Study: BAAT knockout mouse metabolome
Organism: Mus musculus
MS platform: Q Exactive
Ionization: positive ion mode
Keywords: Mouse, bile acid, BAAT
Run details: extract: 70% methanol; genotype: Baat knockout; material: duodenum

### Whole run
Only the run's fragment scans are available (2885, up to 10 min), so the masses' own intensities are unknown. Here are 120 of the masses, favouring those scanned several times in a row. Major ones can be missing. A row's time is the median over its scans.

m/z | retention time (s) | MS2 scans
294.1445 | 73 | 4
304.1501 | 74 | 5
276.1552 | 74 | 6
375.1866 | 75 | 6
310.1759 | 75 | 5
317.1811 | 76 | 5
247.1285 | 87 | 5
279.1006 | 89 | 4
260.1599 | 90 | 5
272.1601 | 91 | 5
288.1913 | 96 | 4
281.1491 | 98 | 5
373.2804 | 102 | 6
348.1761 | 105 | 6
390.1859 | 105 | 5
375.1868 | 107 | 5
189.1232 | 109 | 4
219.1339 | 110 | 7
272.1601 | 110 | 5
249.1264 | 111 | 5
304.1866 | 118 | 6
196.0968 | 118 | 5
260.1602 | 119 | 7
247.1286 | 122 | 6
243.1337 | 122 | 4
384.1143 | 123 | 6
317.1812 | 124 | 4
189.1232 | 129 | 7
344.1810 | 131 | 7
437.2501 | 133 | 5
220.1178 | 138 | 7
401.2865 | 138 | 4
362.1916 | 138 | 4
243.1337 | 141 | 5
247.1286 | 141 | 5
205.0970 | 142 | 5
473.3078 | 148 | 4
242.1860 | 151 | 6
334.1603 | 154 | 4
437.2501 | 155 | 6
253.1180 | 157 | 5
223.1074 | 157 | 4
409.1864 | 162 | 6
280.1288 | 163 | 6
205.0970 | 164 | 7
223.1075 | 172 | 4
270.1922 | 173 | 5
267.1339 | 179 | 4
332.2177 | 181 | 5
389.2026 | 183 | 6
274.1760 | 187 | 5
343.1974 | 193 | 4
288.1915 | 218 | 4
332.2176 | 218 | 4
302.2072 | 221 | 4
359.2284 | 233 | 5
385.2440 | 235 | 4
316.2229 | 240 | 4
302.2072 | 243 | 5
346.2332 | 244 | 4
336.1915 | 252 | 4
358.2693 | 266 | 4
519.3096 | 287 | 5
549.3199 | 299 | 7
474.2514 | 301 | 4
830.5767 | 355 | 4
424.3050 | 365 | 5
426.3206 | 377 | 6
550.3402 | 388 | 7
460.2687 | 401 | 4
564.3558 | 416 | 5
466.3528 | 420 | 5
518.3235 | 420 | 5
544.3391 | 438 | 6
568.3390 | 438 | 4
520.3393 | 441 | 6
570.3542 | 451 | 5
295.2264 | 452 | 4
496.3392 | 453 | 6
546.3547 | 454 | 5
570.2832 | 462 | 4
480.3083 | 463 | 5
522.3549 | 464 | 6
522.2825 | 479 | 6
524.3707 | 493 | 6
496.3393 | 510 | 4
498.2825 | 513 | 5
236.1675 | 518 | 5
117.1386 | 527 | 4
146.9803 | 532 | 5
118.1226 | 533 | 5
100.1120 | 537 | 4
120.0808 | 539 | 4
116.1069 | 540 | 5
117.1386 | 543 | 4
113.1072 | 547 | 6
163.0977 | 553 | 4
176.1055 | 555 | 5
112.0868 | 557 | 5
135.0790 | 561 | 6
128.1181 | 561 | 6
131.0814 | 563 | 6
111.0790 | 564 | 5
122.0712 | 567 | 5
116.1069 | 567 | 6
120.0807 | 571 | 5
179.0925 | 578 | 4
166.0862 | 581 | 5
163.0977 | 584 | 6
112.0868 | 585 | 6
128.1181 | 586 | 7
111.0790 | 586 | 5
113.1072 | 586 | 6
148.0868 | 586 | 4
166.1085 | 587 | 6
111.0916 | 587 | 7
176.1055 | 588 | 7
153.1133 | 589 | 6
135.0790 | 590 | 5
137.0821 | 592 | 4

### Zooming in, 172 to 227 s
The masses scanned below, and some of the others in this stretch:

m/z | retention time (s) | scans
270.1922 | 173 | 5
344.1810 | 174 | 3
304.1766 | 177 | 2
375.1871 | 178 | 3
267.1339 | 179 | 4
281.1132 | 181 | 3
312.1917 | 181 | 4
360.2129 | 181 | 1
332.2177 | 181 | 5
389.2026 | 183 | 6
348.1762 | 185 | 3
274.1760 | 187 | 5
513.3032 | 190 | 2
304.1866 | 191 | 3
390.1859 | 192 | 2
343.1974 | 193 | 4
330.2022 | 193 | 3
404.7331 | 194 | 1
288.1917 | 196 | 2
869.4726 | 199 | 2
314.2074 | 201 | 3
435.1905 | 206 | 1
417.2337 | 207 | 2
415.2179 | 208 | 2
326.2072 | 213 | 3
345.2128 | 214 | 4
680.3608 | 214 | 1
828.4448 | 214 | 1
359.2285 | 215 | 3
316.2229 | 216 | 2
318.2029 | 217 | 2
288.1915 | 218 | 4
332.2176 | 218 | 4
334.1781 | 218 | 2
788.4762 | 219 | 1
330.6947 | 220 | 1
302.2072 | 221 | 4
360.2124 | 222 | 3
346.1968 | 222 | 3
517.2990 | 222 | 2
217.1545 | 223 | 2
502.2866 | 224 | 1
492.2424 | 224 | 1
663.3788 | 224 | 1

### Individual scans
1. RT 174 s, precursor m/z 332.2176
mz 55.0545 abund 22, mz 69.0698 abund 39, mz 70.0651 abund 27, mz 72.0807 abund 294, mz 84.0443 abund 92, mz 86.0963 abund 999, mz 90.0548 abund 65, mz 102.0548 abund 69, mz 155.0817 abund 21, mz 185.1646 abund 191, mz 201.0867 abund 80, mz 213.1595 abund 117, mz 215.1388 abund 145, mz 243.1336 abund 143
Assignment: C15H30N3O5+; most likely C15H29N3O5 as [M+H]+. No structure assigned.
Assigned peaks: m/z 72.0807 C4H10N+ | m/z 84.0443 C4H6NO+ | m/z 86.0963 C5H12N+ | m/z 90.0548 C3H8NO2+ | m/z 102.0548 C4H8NO2+ | m/z 185.1646 C10H21N2O+ | m/z 201.0867 C8H13N2O4+ | m/z 213.1595 C11H21N2O2+ | m/z 215.1388 C10H19N2O3+ | m/z 243.1336 C11H19N2O4+ (C4H11NO lost)
Ranked candidates for C15H29N3O5 [M+H]+: Leu-Val-Thr, CC(C)CC(N)C(=O)NC(C(=O)NC(C(=O)O)C(C)O)C(C)C, p=0.09 | Val-Leu-Thr, CC(C)CC(NC(=O)C(N)C(C)C)C(=O)NC(C(=O)O)C(C)O, p=0.05 | Ile-Val-Thr, CCC(C)C(N)C(=O)NC(C(=O)NC(C(=O)O)C(C)O)C(C)C, p=0.04 | not listed, p=0.82

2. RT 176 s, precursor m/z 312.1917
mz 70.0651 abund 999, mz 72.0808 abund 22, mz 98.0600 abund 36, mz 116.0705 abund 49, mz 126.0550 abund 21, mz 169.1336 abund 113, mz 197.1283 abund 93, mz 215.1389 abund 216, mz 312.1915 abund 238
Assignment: C15H26N3O4+; most likely C15H25N3O4 as [M+H]+. No structure assigned. Class: Polypeptides.
Assigned peaks: m/z 70.0651 C4H8N+ | m/z 116.0705 C5H10NO2+ | m/z 169.1336 C9H17N2O+ | m/z 197.1283 C10H17N2O2+ | m/z 215.1389 C10H19N2O3+ (C5H7NO lost) | m/z 312.1915 C15H26N3O4+ (precursor)
Ranked candidates for C15H25N3O4 [M+H]+: Pro-Pro-Val, CC(C)C(NC(=O)C1CCCN1C(=O)C1CCCN1)C(=O)O, p=0.39 | Val-pro-pro, CC(C)C(N)C(=O)N1CCCC1C(=O)N1CCCC1C(=O)O, p=0.11 | Pro-Val-Pro, CC(C)C(NC(=O)C1CCCN1)C(=O)N1CCCC1C(=O)O, p=0.07 | not listed, p=0.43

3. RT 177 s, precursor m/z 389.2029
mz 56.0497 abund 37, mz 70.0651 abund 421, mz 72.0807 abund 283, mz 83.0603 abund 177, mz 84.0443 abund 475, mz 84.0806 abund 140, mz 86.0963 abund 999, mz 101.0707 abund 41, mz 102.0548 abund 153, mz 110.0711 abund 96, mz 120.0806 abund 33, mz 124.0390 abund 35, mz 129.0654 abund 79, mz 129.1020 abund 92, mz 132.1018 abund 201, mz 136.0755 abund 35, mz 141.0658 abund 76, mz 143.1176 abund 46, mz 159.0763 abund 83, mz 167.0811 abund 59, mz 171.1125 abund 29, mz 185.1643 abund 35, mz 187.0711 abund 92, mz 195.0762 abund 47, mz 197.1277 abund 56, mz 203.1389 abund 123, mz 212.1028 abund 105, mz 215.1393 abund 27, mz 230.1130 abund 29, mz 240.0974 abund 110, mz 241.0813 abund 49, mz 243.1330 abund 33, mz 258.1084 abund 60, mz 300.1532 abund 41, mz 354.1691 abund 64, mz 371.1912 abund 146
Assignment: C16H29N4O7+; most likely C16H28N4O7 as [M+H]+. No structure assigned.
Assigned peaks: m/z 70.0651 C4H8N+ | m/z 72.0807 C4H10N+ | m/z 83.0603 C4H7N2+ | m/z 84.0443 C4H6NO+ | m/z 84.0806 C5H10N+ | m/z 86.0963 C5H12N+ | m/z 101.0707 C4H9N2O+ | m/z 102.0548 C4H8NO2+ | m/z 110.0711 C5H8N3+ | m/z 129.0654 C5H9N2O2+ | m/z 129.1020 C6H13N2O+ | m/z 132.1018 C6H14NO2+ | m/z 141.0658 C6H9N2O2+ | m/z 143.1176 C7H15N2O+ | m/z 159.0763 C6H11N2O3+ | m/z 167.0811 C8H11N2O2+ | m/z 187.0711 C7H11N2O4+ | m/z 195.0762 C9H11N2O3+ | m/z 197.1277 C10H17N2O2+ | m/z 203.1389 C9H19N2O3+ | m/z 212.1028 C9H14N3O3+ | m/z 240.0974 C10H14N3O4+ | m/z 241.0813 C10H13N2O5+ | m/z 258.1084 C10H16N3O5+ | m/z 371.1912 C16H27N4O6+ (H2O lost)
Ranked candidates for C16H28N4O7 [M+H]+: Gln-Glu-Leu, CC(C)CC(NC(=O)C(CCC(=O)O)NC(=O)C(N)CCC(N)=O)C(=O)O, p=0.34 | Gln-Glu-Ile, CCC(C)C(NC(=O)C(CCC(=O)O)NC(=O)C(N)CCC(N)=O)C(=O)O, p=0.09 | Glu-Gln-Leu, CC(C)CC(NC(=O)C(CCC(N)=O)NC(=O)C(N)CCC(=O)O)C(=O)O, p=0.08 | not listed, p=0.49

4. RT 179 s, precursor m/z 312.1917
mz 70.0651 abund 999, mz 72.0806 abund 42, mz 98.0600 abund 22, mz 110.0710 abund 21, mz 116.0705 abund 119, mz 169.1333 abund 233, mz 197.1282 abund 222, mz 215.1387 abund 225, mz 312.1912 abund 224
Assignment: C15H26N3O4+; most likely C15H25N3O4 as [M+H]+. No structure assigned.
Assigned peaks: m/z 70.0651 C4H8N+ | m/z 72.0806 C4H10N+ | m/z 116.0705 C5H10NO2+ | m/z 169.1333 C9H17N2O+ | m/z 197.1282 C10H17N2O2+ | m/z 215.1387 C10H19N2O3+ (C5H7NO lost) | m/z 312.1912 C15H26N3O4+ (precursor)
Ranked candidates for C15H25N3O4 [M+H]+: Pro-Pro-Val, CC(C)C(NC(=O)C1CCCN1C(=O)C1CCCN1)C(=O)O, p=0.39 | Val-pro-pro, CC(C)C(N)C(=O)N1CCCC1C(=O)N1CCCC1C(=O)O, p=0.11 | Pro-Val-Pro, CC(C)C(NC(=O)C1CCCN1)C(=O)N1CCCC1C(=O)O, p=0.07 | not listed, p=0.43

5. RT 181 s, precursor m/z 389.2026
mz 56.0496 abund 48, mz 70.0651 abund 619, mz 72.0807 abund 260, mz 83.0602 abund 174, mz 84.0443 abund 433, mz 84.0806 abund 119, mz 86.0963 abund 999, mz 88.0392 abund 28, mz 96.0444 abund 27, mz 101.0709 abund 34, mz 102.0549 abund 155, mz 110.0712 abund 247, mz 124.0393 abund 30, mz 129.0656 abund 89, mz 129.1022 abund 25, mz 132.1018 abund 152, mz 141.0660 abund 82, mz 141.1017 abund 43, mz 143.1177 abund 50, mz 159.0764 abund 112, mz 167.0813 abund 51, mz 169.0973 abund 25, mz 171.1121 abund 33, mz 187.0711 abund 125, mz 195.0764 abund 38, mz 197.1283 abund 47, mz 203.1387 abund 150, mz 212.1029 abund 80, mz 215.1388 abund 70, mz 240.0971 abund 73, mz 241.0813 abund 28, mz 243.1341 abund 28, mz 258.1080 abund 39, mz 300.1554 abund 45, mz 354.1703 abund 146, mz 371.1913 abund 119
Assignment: C16H29N4O7+; most likely C16H28N4O7 as [M+H]+. No structure assigned.
Assigned peaks: m/z 56.0496 C3H6N+ | m/z 70.0651 C4H8N+ | m/z 72.0807 C4H10N+ | m/z 83.0602 C4H7N2+ | m/z 84.0443 C4H6NO+ | m/z 84.0806 C5H10N+ | m/z 86.0963 C5H12N+ | m/z 102.0549 C4H8NO2+ | m/z 110.0712 C5H8N3+ | m/z 129.0656 C5H9N2O2+ | m/z 132.1018 C6H14NO2+ | m/z 141.0660 C6H9N2O2+ | m/z 141.1017 C7H13N2O+ | m/z 143.1177 C7H15N2O+ | m/z 159.0764 C6H11N2O3+ | m/z 167.0813 C8H11N2O2+ | m/z 187.0711 C7H11N2O4+ | m/z 197.1283 C10H17N2O2+ | m/z 203.1387 C9H19N2O3+ | m/z 212.1029 C9H14N3O3+ | m/z 215.1388 C10H19N2O3+ | m/z 240.0971 C10H14N3O4+ | m/z 300.1554 C13H22N3O5+ (C3H7NO2 lost) | m/z 371.1913 C16H27N4O6+ (H2O lost)
Ranked candidates for C16H28N4O7 [M+H]+: Gln-Glu-Leu, CC(C)CC(NC(=O)C(CCC(=O)O)NC(=O)C(N)CCC(N)=O)C(=O)O, p=0.34 | Gln-Glu-Ile, CCC(C)C(NC(=O)C(CCC(=O)O)NC(=O)C(N)CCC(N)=O)C(=O)O, p=0.09 | Glu-Gln-Leu, CC(C)CC(NC(=O)C(CCC(N)=O)NC(=O)C(N)CCC(=O)O)C(=O)O, p=0.08 | not listed, p=0.49

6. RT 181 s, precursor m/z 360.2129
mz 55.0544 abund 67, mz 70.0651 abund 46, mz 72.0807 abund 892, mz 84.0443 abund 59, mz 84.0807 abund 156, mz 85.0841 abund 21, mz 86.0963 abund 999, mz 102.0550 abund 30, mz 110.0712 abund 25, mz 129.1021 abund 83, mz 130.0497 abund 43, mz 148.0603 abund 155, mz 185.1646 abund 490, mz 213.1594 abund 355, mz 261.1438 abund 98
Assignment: C16H30N3O6+; most likely C16H29N3O6 as [M+H]+. No structure assigned.
Assigned peaks: m/z 55.0544 C4H7+ | m/z 70.0651 C4H8N+ | m/z 72.0807 C4H10N+ | m/z 84.0443 C4H6NO+ | m/z 84.0807 C5H10N+ | m/z 86.0963 C5H12N+ | m/z 129.1021 C6H13N2O+ | m/z 130.0497 C5H8NO3+ | m/z 148.0603 C5H10NO4+ | m/z 185.1646 C10H21N2O+ | m/z 213.1594 C11H21N2O2+ | m/z 261.1438 C11H21N2O5+ (C5H9NO lost)
Ranked candidates for C16H29N3O6 [M+H]+: Ile-Val-Glu, CCC(C)C(N)C(=O)NC(C(=O)NC(CCC(=O)O)C(=O)O)C(C)C, p=0.48 | Leu-Val-Glu, CC(C)CC(N)C(=O)NC(C(=O)NC(CCC(=O)O)C(=O)O)C(C)C, p=0.06 | Val-Ile-Glu, CCC(C)C(NC(=O)C(N)C(C)C)C(=O)NC(CCC(=O)O)C(=O)O, p=0.04 | not listed, p=0.42

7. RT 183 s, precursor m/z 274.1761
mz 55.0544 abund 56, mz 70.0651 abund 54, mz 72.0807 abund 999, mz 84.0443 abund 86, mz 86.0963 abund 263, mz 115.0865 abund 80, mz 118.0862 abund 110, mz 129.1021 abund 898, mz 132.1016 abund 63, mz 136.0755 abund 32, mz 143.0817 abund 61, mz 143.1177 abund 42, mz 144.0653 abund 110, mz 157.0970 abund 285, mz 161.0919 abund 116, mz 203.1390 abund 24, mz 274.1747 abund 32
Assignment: C12H24N3O4+; most likely C12H23N3O4 as [M+H]+. No structure assigned.
Assigned peaks: m/z 55.0544 C4H7+ | m/z 70.0651 C4H8N+ | m/z 72.0807 C4H10N+ | m/z 84.0443 C4H6NO+ | m/z 86.0963 C5H12N+ | m/z 115.0865 C5H11N2O+ | m/z 118.0862 C5H12NO2+ | m/z 129.1021 C6H13N2O+ | m/z 132.1016 C6H14NO2+ | m/z 143.0817 C6H11N2O2+ | m/z 143.1177 C7H15N2O+ | m/z 144.0653 C6H10NO3+ | m/z 157.0970 C7H13N2O2+ | m/z 161.0919 C6H13N2O3+
Ranked candidates for C12H23N3O4 [M+H]+: Ala-Ala-Ile, CCC(C)C(NC(=O)C(C)NC(=O)C(C)N)C(=O)O, p=0.12 | Gly-Val-Val, CC(C)C(NC(=O)C(NC(=O)CN)C(C)C)C(=O)O, p=0.12 | not listed, p=0.76

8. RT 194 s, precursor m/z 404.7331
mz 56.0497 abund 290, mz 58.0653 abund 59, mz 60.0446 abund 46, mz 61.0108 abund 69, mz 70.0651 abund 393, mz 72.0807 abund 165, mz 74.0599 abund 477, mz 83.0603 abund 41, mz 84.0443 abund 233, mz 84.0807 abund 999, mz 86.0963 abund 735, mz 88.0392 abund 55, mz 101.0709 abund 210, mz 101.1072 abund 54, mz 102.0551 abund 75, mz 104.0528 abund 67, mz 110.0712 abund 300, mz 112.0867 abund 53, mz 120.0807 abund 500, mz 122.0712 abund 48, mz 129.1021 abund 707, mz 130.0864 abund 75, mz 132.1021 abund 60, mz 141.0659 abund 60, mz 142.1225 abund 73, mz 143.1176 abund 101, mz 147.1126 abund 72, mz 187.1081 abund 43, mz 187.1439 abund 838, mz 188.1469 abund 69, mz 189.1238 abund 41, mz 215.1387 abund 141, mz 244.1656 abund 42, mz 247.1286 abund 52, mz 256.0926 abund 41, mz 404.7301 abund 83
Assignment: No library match. No confident formula. By mass alone: 147.1126 C6H15N2O2+, 143.1176 C7H15N2O+, 142.1225 C8H16NO+, 141.0659 C6H9N2O2+, 132.1021 C6H14NO2+, 130.0864 C6H12NO2+, 129.1021 C6H13N2O+, 120.0807 C8H10N+, 112.0867 C5H10N3+, 110.0712 C5H8N3+, 102.0551 C4H8NO2+, 101.1072 C5H13N2+, 101.0709 C4H9N2O+, 88.0392 C3H6NO2+, 86.0963 C5H12N+, 84.0807 C5H10N+, 84.0443 C4H6NO+, 74.0599 C3H8NO+, 72.0807 C4H10N+, 70.0651 C4H8N+, 58.0653 C3H8N+, 56.0497 C3H6N+.

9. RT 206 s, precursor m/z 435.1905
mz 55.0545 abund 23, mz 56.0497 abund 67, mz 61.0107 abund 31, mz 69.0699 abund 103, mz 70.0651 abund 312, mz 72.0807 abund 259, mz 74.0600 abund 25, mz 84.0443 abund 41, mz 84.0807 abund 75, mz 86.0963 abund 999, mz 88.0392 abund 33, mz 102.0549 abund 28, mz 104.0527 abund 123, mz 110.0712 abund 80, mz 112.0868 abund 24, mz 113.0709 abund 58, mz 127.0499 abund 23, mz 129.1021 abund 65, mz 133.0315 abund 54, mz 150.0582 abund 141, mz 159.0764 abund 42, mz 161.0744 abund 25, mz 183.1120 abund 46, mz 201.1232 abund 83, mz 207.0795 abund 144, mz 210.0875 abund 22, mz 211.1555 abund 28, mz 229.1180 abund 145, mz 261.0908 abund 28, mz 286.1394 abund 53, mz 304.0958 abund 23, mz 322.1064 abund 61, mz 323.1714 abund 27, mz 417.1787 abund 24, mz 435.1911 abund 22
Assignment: C17H31N4O7S+; most likely C17H30N4O7S as [M+H]+. No structure assigned.
Assigned peaks: m/z 56.0497 C3H6N+ | m/z 69.0699 C5H9+ | m/z 70.0651 C4H8N+ | m/z 72.0807 C4H10N+ | m/z 84.0443 C4H6NO+ | m/z 84.0807 C5H10N+ | m/z 86.0963 C5H12N+ | m/z 104.0527 C4H10NS+ | m/z 110.0712 C5H8N3+ | m/z 113.0709 C5H9N2O+ | m/z 129.1021 C6H13N2O+ | m/z 133.0315 C5H9O2S+ | m/z 150.0582 C5H12NO2S+ | m/z 159.0764 C6H11N2O3+ | m/z 183.1120 C9H15N2O2+ | m/z 201.1232 C9H17N2O3+ | m/z 229.1180 C10H17N2O4+ | m/z 286.1394 C12H20N3O5+ | m/z 322.1064 C11H20N3O6S+ | m/z 435.1911 C17H31N4O7S+ (precursor)
Ranked candidates for C17H30N4O7S [M+H]+: CSCCC(NC(=O)CNC(=O)C(CC(=O)O)NC(=O)C(N)CC(C)C)C(=O)O (in silico), p=0.09 | CCC(C)C(N)C(=O)NC(CC(=O)O)C(=O)NCC(=O)NC(CCSC)C(=O)O (in silico), p=0.04 | not listed, p=0.87

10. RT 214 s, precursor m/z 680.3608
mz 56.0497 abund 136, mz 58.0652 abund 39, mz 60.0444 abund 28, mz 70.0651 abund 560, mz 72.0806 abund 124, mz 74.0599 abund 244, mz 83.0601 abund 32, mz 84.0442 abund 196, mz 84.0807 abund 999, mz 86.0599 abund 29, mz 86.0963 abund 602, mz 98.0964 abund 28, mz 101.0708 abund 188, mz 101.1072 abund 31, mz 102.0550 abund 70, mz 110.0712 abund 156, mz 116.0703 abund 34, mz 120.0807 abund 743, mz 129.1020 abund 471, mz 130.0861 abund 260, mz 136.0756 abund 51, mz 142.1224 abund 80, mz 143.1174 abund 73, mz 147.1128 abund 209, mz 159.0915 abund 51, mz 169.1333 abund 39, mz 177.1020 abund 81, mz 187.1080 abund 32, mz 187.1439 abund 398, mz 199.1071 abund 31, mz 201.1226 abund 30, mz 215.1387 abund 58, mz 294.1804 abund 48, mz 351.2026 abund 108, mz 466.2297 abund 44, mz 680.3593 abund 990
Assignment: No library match. Formula candidates: C31H50N7O10+ 0.09. By mass alone: 159.0915 C10H11N2+, 147.1128 C6H15N2O2+, 143.1174 C7H15N2O+, 142.1224 C8H16NO+, 136.0756 C8H10NO+, 130.0861 C6H12NO2+, 129.1020 C6H13N2O+, 120.0807 C8H10N+, 110.0712 C5H8N3+, 102.0550 C4H8NO2+, 101.0708 C4H9N2O+, 86.0963 C5H12N+, 84.0807 C5H10N+, 84.0442 C4H6NO+, 74.0599 C3H8NO+, 72.0806 C4H10N+, 70.0651 C4H8N+, 56.0497 C3H6N+.

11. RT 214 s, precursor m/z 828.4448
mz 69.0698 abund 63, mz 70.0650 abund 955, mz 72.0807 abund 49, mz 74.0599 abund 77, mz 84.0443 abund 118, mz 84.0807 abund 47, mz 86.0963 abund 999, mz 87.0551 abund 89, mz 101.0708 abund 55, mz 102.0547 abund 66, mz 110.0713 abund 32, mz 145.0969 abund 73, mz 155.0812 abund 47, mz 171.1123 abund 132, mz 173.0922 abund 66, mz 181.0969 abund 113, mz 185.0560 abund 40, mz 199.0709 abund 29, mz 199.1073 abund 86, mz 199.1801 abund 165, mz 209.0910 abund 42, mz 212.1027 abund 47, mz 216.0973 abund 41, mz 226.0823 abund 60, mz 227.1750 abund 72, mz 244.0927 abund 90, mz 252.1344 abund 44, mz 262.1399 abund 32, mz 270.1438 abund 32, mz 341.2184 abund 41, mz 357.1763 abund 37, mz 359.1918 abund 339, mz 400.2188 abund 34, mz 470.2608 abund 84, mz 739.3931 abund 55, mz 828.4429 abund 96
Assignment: C36H62N9O13+; most likely C36H61N9O13 as [M+H]+. No structure assigned.
Assigned peaks: m/z 69.0698 C5H9+ | m/z 70.0650 C4H8N+ | m/z 72.0807 C4H10N+ | m/z 74.0599 C3H8NO+ | m/z 84.0443 C4H6NO+ | m/z 84.0807 C5H10N+ | m/z 86.0963 C5H12N+ | m/z 87.0551 C3H7N2O+ | m/z 101.0708 C4H9N2O+ | m/z 102.0547 C4H8NO2+ | m/z 145.0969 C6H13N2O2+ | m/z 155.0812 C7H11N2O2+ | m/z 171.1123 C8H15N2O2+ | m/z 173.0922 C7H13N2O3+ | m/z 181.0969 C9H13N2O2+ | m/z 199.1073 C9H15N2O3+ | m/z 199.1801 C11H23N2O+ | m/z 209.0910 C10H13N2O3+ | m/z 212.1027 C9H14N3O3+ | m/z 216.0973 C8H14N3O4+ | m/z 226.0823 C9H12N3O4+ | m/z 227.1750 C12H23N2O2+ | m/z 244.0927 C9H14N3O5+ | m/z 252.1344 C12H18N3O3+ | m/z 828.4429 C36H62N9O13+ (precursor)

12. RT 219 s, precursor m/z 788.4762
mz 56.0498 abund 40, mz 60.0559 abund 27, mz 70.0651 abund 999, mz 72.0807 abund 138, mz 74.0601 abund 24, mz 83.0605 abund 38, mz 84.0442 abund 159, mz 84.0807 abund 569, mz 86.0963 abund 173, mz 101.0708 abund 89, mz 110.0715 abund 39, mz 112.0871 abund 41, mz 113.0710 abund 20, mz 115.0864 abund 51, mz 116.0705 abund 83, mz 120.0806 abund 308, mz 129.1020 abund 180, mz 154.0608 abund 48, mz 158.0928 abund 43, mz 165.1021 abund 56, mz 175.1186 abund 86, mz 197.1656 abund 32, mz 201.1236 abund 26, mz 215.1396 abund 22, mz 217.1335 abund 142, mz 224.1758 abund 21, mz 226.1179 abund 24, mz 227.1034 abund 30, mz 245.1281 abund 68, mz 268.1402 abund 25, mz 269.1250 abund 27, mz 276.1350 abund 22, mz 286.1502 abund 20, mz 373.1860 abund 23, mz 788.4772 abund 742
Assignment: Ion formula probably C36H66N7O12+. Another ion of the same compound would help confirm this.
Assigned peaks: m/z 70.0651 C4H8N+ | m/z 72.0807 C4H10N+ | m/z 84.0442 C4H6NO+ | m/z 84.0807 C5H10N+ | m/z 86.0963 C5H12N+ | m/z 101.0708 C4H9N2O+ | m/z 112.0871 C5H10N3+ | m/z 115.0864 C5H11N2O+ | m/z 116.0705 C5H10NO2+ | m/z 120.0806 C8H10N+ | m/z 129.1020 C6H13N2O+ | m/z 154.0608 C6H8N3O2+ | m/z 158.0928 C6H12N3O2+ | m/z 165.1021 C9H13N2O+ | m/z 175.1186 C6H15N4O2+ | m/z 217.1335 C13H17N2O+ | m/z 245.1281 C14H17N2O2+ | m/z 788.4772 C36H66N7O12+ (precursor)

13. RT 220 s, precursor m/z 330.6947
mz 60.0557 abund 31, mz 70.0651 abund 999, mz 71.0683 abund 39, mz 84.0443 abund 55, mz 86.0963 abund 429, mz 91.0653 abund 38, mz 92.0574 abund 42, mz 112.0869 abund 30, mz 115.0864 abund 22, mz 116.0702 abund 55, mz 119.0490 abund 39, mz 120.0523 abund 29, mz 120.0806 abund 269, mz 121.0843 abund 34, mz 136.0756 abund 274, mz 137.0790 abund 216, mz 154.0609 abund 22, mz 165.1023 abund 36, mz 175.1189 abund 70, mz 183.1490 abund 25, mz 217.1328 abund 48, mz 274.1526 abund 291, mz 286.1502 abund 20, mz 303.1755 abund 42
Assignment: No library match. No confident formula. By mass alone: 120.0806 C8H10N+, 116.0702 C5H10NO2+, 86.0963 C5H12N+, 84.0443 C4H6NO+, 70.0651 C4H8N+.

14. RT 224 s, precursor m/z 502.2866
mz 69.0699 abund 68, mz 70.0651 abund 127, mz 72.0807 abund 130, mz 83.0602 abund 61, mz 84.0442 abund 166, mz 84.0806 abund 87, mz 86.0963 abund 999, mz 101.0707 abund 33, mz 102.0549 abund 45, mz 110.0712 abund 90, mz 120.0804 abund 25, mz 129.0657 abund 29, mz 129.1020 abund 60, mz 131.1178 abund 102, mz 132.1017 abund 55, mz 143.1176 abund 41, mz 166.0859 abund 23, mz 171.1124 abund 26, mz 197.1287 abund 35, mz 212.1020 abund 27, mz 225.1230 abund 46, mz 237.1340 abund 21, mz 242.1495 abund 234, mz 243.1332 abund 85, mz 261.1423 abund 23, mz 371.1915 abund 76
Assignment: Ion formula probably C22H40N5O8+.
Assigned peaks: m/z 69.0699 C5H9+ | m/z 70.0651 C4H8N+ | m/z 72.0807 C4H10N+ | m/z 83.0602 C4H7N2+ | m/z 84.0442 C4H6NO+ | m/z 84.0806 C5H10N+ | m/z 86.0963 C5H12N+ | m/z 102.0549 C4H8NO2+ | m/z 110.0712 C5H8N3+ | m/z 129.1020 C6H13N2O+ | m/z 131.1178 C6H15N2O+ | m/z 132.1017 C6H14NO2+ | m/z 143.1176 C7H15N2O+ | m/z 225.1230 C11H17N2O3+ | m/z 242.1495 C11H20N3O3+ | m/z 243.1332 C11H19N2O4+ | m/z 371.1915 C16H27N4O6+

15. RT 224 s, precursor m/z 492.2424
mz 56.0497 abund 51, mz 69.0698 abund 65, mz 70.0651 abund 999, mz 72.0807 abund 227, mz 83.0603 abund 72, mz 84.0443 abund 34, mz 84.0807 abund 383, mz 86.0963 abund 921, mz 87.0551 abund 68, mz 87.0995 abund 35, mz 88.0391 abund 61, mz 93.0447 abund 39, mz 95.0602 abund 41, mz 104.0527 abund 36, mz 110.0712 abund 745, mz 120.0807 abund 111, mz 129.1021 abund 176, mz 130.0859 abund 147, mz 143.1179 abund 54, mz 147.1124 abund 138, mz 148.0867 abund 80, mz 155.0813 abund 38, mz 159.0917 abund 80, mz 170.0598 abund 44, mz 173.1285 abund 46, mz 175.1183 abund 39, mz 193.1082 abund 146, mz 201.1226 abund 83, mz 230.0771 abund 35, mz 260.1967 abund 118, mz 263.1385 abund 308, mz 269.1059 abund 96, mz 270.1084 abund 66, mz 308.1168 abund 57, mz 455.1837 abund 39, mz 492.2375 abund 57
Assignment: Ion formula probably C23H34N5O7+. Another ion of the same compound would help confirm this.
Assigned peaks: m/z 56.0497 C3H6N+ | m/z 69.0698 C5H9+ | m/z 70.0651 C4H8N+ | m/z 72.0807 C4H10N+ | m/z 83.0603 C4H7N2+ | m/z 84.0807 C5H10N+ | m/z 86.0963 C5H12N+ | m/z 87.0551 C3H7N2O+ | m/z 88.0391 C3H6NO2+ | m/z 95.0602 C5H7N2+ | m/z 110.0712 C5H8N3+ | m/z 120.0807 C8H10N+ | m/z 129.1021 C6H13N2O+ | m/z 130.0859 C6H12NO2+ | m/z 143.1179 C7H15N2O+ | m/z 147.1124 C6H15N2O2+ | m/z 148.0867 C8H10N3+ | m/z 159.0917 C10H11N2+ | m/z 170.0598 C11H8NO+ | m/z 173.1285 C8H17N2O2+ | m/z 193.1082 C9H13N4O+ | m/z 201.1226 C9H17N2O3+ | m/z 260.1967 C12H26N3O3+ | m/z 263.1385 C14H19N2O3+ | m/z 270.1084 C11H16N3O5+

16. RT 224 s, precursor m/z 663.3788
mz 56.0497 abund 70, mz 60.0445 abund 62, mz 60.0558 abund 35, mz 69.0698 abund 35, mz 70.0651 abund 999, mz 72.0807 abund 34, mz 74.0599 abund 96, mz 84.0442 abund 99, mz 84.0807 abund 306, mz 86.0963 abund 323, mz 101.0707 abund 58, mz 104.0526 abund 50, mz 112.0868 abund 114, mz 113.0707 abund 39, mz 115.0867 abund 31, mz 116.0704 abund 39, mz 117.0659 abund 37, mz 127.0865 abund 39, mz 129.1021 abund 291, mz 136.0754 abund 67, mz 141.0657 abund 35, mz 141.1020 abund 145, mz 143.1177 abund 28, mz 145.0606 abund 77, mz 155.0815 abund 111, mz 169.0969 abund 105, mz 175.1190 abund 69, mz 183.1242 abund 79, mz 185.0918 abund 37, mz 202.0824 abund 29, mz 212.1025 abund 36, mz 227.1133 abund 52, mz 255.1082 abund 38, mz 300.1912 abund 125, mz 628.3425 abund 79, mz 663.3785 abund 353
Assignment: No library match. No confident formula. By mass alone: 169.0969 C8H13N2O2+, 155.0815 C7H11N2O2+, 145.0606 C5H9N2O3+, 141.1020 C7H13N2O+, 136.0754 C8H10NO+, 129.1021 C6H13N2O+, 112.0868 C5H10N3+, 101.0707 C4H9N2O+, 86.0963 C5H12N+, 84.0807 C5H10N+, 84.0442 C4H6NO+, 74.0599 C3H8NO+, 70.0651 C4H8N+, 60.0445 C2H6NO+, 56.0497 C3H6N+.

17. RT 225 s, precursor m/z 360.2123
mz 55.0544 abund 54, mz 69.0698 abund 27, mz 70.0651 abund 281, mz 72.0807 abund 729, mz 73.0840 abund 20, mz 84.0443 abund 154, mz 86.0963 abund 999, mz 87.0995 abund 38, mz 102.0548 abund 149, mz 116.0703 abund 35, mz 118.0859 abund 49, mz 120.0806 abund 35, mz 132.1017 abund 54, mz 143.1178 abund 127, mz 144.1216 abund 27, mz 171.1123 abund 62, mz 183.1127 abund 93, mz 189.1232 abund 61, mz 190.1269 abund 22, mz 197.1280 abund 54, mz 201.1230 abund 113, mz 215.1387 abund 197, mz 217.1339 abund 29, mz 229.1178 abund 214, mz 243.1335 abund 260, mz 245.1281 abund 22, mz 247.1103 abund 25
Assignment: C16H30N3O6+; most likely C16H29N3O6 as [M+H]+. No structure assigned.
Assigned peaks: m/z 55.0544 C4H7+ | m/z 70.0651 C4H8N+ | m/z 72.0807 C4H10N+ | m/z 84.0443 C4H6NO+ | m/z 86.0963 C5H12N+ | m/z 102.0548 C4H8NO2+ | m/z 118.0859 C5H12NO2+ | m/z 132.1017 C6H14NO2+ | m/z 143.1178 C7H15N2O+ | m/z 171.1123 C8H15N2O2+ | m/z 183.1127 C9H15N2O2+ | m/z 189.1232 C8H17N2O3+ | m/z 197.1280 C10H17N2O2+ | m/z 201.1230 C9H17N2O3+ | m/z 215.1387 C10H19N2O3+ | m/z 229.1178 C10H17N2O4+ | m/z 243.1335 C11H19N2O4+
Ranked candidates for C16H29N3O6 [M+H]+: Val-Glu-Ile, CCC(C)C(NC(=O)C(CCC(=O)O)NC(=O)C(N)C(C)C)C(=O)O, p=0.07 | Glu-Val-Ile, CCC(C)C(NC(=O)C(NC(=O)C(N)CCC(=O)O)C(C)C)C(=O)O, p=0.03 | not listed, p=0.90

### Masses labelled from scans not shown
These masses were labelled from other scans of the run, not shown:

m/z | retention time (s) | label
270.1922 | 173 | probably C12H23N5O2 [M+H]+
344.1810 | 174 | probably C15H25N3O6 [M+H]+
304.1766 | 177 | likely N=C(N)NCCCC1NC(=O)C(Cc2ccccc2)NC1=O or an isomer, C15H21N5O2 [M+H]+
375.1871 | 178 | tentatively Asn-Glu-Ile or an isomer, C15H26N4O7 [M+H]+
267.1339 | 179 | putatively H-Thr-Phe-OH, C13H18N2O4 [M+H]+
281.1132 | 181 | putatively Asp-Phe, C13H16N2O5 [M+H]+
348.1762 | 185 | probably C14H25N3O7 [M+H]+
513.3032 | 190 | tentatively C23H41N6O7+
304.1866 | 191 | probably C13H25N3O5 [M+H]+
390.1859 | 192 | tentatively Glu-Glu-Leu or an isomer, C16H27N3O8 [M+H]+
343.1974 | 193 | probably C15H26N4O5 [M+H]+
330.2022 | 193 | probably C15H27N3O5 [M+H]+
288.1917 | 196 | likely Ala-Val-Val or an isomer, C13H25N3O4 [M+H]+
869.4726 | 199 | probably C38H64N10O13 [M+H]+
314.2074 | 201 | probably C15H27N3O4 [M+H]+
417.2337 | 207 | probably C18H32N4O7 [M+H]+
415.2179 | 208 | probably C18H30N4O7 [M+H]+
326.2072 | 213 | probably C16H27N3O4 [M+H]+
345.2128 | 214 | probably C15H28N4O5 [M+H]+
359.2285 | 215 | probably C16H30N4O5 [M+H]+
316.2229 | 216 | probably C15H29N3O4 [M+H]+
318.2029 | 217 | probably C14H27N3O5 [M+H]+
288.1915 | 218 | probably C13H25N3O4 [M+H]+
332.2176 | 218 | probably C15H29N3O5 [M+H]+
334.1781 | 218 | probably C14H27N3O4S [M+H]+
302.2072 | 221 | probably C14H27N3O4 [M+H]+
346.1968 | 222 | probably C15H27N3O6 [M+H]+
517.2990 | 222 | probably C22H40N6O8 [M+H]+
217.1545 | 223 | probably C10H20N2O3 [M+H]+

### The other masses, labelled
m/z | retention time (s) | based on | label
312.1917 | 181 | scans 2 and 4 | probably C15H25N3O4 [M+H]+
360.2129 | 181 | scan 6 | probably C16H29N3O6 [M+H]+
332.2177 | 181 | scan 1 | probably C15H29N3O5 [M+H]+
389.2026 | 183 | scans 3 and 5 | probably C16H28N4O7 [M+H]+
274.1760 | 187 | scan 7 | probably C12H23N3O4 [M+H]+
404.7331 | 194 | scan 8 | unlabelled
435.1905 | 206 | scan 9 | probably C17H30N4O7S [M+H]+
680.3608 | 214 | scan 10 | unlabelled
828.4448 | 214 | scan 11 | probably C36H61N9O13 [M+H]+
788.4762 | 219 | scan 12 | tentatively C36H66N7O12+
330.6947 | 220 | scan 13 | unlabelled
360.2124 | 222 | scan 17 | probably C16H29N3O6 [M+H]+
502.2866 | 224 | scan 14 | tentatively C22H40N5O8+
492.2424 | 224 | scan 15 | tentatively C23H34N5O7+
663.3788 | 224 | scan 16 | unlabelled